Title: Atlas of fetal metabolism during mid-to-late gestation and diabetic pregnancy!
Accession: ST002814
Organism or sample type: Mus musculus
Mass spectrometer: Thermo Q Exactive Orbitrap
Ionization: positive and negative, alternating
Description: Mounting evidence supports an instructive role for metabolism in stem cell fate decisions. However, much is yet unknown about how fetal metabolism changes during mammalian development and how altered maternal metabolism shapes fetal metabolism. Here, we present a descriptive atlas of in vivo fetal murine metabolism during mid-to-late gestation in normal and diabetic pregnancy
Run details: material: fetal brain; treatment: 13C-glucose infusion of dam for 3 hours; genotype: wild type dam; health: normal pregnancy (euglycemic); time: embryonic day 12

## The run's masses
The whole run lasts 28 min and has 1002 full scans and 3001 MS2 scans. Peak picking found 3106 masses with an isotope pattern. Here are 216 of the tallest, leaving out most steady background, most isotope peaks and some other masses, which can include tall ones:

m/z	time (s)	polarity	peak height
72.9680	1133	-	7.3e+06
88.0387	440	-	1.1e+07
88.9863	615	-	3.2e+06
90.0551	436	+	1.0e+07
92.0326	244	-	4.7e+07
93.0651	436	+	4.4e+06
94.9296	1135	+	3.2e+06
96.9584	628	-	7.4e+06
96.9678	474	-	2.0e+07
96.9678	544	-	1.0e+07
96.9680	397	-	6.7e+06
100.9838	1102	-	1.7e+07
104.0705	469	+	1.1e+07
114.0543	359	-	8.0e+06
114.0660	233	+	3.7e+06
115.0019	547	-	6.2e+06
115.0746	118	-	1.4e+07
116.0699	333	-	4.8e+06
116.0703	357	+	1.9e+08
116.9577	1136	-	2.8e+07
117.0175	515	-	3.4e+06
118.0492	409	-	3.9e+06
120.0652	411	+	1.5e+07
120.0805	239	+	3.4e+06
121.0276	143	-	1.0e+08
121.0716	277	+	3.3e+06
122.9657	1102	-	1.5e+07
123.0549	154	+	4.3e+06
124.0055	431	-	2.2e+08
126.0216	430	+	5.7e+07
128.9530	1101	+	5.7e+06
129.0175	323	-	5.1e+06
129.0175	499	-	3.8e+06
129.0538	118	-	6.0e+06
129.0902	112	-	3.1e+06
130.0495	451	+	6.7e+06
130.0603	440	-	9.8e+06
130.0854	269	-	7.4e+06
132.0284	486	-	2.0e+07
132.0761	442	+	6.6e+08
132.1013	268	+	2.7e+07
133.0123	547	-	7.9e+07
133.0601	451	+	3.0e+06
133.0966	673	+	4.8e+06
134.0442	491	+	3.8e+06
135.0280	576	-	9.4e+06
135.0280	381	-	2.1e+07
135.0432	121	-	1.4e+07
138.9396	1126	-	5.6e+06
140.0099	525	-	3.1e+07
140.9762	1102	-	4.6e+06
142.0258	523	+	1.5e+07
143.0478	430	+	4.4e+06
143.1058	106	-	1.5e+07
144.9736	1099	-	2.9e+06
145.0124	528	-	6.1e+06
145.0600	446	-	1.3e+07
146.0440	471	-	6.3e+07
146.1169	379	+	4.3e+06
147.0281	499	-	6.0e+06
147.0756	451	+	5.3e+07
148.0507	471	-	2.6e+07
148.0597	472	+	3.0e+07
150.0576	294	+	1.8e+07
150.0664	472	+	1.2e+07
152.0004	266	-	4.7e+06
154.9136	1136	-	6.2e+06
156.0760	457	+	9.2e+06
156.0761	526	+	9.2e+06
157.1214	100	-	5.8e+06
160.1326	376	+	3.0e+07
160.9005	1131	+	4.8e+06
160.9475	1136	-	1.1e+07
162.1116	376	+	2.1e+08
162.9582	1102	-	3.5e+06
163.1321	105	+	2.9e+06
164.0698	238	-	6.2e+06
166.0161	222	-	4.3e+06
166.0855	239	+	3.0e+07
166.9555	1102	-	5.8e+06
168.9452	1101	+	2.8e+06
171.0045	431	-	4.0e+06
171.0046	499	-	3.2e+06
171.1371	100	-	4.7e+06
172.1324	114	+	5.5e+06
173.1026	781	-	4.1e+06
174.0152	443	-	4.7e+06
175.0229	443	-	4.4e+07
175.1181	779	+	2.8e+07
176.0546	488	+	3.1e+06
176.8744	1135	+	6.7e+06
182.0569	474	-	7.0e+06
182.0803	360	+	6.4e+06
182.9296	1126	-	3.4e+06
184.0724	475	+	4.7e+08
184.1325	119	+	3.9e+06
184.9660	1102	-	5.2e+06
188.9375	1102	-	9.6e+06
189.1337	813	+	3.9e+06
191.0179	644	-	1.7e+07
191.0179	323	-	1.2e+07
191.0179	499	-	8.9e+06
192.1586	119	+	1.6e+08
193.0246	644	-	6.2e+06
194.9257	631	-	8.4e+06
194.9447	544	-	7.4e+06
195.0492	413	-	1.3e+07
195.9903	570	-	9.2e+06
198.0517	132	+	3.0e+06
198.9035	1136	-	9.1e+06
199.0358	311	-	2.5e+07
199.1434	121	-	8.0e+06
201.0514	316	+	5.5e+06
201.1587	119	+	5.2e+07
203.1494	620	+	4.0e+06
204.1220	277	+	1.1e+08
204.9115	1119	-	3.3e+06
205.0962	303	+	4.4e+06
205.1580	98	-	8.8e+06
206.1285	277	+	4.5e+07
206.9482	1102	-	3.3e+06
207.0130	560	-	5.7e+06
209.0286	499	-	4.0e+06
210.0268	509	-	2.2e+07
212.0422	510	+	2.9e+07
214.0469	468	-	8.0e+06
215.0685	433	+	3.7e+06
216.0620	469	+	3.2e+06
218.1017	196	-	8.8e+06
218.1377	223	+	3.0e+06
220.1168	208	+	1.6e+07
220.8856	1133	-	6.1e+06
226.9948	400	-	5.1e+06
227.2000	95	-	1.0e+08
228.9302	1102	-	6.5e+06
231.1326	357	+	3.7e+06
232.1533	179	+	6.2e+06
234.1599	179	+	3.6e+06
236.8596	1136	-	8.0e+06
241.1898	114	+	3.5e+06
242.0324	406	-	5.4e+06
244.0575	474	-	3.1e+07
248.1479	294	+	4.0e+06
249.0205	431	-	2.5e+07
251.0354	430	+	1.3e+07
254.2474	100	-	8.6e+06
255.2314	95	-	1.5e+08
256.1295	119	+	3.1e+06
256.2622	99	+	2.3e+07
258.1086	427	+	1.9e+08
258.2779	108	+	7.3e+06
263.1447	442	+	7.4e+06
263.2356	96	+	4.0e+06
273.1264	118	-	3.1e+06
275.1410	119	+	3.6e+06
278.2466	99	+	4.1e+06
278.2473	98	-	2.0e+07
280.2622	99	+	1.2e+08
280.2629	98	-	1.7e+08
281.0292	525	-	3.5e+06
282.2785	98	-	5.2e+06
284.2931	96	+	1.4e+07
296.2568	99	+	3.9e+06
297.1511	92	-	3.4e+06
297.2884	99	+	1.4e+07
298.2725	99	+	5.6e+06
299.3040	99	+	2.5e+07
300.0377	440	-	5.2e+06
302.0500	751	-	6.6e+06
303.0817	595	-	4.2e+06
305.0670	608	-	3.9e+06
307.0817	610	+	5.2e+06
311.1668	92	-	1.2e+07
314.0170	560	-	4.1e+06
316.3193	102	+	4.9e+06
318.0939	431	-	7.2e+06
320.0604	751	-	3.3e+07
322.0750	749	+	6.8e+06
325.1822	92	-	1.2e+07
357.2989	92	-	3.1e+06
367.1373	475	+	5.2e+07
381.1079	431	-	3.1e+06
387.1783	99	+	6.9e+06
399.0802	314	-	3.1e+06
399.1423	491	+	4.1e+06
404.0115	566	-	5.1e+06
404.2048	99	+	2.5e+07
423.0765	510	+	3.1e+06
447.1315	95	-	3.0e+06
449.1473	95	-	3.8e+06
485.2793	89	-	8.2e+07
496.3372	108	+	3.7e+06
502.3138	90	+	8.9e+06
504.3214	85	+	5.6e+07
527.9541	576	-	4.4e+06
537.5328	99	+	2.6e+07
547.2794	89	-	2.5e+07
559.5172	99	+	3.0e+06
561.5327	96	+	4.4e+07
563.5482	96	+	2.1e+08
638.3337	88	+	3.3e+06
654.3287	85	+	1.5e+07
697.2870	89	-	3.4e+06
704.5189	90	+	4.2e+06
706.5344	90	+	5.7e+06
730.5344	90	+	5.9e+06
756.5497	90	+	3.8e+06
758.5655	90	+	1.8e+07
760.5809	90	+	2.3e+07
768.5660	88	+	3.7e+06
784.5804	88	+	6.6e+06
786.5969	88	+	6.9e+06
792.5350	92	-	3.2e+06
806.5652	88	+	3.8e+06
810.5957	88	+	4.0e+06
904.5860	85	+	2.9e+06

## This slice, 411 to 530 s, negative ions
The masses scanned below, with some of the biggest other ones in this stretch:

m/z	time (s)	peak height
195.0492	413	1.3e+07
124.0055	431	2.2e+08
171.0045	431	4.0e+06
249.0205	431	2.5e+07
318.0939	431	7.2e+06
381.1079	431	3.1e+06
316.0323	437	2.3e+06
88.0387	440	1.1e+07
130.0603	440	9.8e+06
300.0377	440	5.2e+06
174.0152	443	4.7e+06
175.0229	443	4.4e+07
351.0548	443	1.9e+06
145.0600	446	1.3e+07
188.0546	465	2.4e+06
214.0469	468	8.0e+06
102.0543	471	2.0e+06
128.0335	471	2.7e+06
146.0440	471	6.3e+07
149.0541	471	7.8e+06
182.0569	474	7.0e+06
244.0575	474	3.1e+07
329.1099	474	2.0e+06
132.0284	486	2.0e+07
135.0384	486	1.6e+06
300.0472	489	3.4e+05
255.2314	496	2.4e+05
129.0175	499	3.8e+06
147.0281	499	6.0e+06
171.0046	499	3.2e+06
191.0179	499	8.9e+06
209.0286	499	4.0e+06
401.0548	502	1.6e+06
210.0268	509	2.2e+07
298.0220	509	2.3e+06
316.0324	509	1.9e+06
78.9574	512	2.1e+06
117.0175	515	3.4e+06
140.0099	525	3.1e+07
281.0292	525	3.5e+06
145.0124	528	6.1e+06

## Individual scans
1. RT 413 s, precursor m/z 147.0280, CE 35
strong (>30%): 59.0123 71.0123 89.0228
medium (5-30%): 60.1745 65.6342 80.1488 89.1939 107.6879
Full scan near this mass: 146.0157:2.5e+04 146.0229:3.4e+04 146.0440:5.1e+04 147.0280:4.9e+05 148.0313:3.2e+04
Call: Ion formula probably C5H7O5-. Much of the strong signal is not assigned to this ion.

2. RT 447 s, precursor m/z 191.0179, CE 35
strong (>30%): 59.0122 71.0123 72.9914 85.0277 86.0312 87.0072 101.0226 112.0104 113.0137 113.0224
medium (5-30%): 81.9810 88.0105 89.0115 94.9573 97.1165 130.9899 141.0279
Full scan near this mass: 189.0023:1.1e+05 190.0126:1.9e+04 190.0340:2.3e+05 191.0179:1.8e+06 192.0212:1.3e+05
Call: Ion formula probably C6H7O7-. Much of the strong signal is not assigned to this ion.

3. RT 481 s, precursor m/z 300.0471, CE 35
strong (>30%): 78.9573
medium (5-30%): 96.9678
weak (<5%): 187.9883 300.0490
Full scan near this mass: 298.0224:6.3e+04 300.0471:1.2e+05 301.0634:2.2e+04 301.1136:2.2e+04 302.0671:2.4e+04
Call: The ion is C8H15NO9P-. A better scan would help confirm this. Much of the strong signal is not assigned to this ion.

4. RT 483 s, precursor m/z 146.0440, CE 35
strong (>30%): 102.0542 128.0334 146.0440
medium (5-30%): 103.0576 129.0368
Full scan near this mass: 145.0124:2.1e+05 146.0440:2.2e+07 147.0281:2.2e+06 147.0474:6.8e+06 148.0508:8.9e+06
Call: Precursor loses H2O to 128.0334, CO2 to 102.0542. No confident formula. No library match.

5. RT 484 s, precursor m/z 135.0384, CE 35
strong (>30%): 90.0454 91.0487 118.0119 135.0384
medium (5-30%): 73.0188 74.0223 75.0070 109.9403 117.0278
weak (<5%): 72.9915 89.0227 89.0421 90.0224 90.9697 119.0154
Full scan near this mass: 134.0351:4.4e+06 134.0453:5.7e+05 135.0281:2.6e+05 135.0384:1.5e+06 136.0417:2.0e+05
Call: Precursor loses NH3 to 118.0119, CO2 to 91.0487. No confident formula. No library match.

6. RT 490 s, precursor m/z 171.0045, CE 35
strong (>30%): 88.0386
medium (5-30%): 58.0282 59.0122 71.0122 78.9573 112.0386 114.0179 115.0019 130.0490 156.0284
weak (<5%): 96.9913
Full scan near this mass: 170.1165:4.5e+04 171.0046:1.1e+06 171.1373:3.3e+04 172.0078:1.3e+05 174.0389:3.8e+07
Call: The ion is C3H8O6P-. A better scan would help confirm this.

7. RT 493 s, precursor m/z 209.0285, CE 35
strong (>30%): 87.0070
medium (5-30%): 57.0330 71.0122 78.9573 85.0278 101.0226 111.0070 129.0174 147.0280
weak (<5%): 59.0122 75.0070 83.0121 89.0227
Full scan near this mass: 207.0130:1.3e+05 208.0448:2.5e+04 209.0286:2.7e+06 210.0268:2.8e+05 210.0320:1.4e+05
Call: Ion formula probably C6H9O8-. Another ion of the same compound would help confirm this. Much of the strong signal is not assigned to this ion.

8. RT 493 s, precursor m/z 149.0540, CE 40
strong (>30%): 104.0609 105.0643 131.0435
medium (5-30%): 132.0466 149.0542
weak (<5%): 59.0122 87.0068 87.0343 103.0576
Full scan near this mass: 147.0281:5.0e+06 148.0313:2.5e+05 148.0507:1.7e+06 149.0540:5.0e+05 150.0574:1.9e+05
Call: Precursor loses H2O to 131.0435, CO2 to 105.0643. No confident formula. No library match.

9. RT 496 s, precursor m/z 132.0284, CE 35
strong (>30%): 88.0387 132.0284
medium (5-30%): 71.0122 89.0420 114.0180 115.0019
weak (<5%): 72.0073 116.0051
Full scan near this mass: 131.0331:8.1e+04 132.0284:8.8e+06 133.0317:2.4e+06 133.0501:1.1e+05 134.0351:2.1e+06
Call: Precursor loses NH3 to 115.0019, CO2 to 88.0387. No confident formula. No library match.

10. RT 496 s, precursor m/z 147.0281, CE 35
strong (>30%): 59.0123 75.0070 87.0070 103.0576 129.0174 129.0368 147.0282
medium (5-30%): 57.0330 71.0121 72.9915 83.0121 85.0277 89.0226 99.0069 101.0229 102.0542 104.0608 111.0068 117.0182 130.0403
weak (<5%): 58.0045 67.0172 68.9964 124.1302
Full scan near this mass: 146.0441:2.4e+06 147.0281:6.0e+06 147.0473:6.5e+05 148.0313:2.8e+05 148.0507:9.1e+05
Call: The ion is C5H7O5-. A better scan would help confirm this. Much of the strong signal is not assigned to this ion.

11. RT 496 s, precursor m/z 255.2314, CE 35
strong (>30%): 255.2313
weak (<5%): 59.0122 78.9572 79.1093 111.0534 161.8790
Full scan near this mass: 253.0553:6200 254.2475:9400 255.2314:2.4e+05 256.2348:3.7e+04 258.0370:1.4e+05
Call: Ion formula probably C16H31O2-.

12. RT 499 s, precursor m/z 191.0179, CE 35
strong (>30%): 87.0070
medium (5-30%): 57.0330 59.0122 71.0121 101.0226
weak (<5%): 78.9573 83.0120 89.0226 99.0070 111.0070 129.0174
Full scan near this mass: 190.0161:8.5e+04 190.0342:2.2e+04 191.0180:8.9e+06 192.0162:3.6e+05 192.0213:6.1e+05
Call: C6H7O7-; most likely C6H8O7 as [M-H]-. No structure assigned. Much of the strong signal is not assigned to this ion.

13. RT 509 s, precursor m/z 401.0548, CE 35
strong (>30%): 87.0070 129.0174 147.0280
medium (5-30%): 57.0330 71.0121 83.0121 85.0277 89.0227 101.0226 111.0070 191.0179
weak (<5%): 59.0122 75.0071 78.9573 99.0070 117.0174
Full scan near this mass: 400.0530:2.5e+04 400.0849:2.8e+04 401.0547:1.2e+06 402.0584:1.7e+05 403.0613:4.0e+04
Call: Ion formula probably C12H17O15-. Another ion of the same compound would help confirm this. Much of the strong signal is not assigned to this ion.

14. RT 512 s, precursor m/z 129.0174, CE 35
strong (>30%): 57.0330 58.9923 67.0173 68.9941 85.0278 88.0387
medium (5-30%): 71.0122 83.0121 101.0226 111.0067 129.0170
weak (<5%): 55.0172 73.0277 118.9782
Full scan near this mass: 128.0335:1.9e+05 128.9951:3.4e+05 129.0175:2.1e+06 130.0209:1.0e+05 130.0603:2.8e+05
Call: Precursor loses H2O to 111.0067, CO to 101.0226, CO2 to 85.0278, CH2O2 to 83.0121. No confident formula. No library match.

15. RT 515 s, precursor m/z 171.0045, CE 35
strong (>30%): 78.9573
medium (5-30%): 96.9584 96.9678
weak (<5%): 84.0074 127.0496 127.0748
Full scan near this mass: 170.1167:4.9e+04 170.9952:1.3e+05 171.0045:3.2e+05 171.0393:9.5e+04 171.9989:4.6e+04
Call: The ion is C3H8O6P-. Much of the strong signal is not assigned to this ion. The spectrum may be mixed.

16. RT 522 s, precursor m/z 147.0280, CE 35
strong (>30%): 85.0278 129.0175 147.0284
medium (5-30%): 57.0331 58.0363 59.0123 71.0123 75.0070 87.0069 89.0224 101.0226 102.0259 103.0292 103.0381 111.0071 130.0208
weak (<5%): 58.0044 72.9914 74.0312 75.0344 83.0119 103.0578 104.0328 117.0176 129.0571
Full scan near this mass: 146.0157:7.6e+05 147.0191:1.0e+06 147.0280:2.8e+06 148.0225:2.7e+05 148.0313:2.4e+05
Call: The ion is C5H7O5-.

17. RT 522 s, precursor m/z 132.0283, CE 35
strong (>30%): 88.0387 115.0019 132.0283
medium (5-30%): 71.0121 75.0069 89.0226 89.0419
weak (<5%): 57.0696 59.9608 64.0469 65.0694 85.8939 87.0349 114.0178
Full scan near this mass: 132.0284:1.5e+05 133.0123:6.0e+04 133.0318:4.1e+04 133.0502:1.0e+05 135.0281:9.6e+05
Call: Precursor loses NH3 to 115.0019, CO2 to 88.0387. No confident formula. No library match.

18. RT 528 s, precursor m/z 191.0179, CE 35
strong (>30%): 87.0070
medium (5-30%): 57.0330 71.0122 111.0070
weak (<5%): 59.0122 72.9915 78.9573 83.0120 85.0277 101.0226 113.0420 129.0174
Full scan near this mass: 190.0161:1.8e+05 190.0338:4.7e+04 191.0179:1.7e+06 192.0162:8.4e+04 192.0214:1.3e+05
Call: The ion is C6H7O7-. Much of the strong signal is not assigned to this ion.

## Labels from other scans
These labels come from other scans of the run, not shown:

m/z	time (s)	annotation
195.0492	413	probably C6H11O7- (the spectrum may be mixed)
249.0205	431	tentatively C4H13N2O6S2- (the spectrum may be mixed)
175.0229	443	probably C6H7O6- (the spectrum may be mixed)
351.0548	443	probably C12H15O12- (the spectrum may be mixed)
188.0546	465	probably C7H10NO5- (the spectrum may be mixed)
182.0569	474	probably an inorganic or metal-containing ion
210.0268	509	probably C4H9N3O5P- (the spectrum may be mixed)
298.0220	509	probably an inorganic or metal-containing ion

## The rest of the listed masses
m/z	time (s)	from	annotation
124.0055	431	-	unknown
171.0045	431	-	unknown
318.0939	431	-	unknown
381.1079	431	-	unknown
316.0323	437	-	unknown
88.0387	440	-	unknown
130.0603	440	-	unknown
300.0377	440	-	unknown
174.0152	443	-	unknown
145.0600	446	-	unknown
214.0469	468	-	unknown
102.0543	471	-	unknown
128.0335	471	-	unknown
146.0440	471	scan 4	unknown
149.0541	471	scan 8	unknown
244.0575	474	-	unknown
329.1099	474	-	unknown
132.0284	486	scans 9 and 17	unknown
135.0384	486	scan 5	unknown
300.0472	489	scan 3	probably C8H15NO9P- (the spectrum may be mixed)
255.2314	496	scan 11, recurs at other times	tentatively C16H31O2- (perhaps background, or a peak's tail)
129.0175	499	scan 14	unknown
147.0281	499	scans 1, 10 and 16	tentatively C5H7O5- (the spectrum may be mixed)
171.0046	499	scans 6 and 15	probably C3H8O6P-
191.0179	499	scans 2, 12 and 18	probably C6H8O7 [M-H]- (the spectrum may be mixed)
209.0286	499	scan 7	tentatively C6H9O8- (the spectrum may be mixed)
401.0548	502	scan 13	tentatively C12H17O15- (the spectrum may be mixed)
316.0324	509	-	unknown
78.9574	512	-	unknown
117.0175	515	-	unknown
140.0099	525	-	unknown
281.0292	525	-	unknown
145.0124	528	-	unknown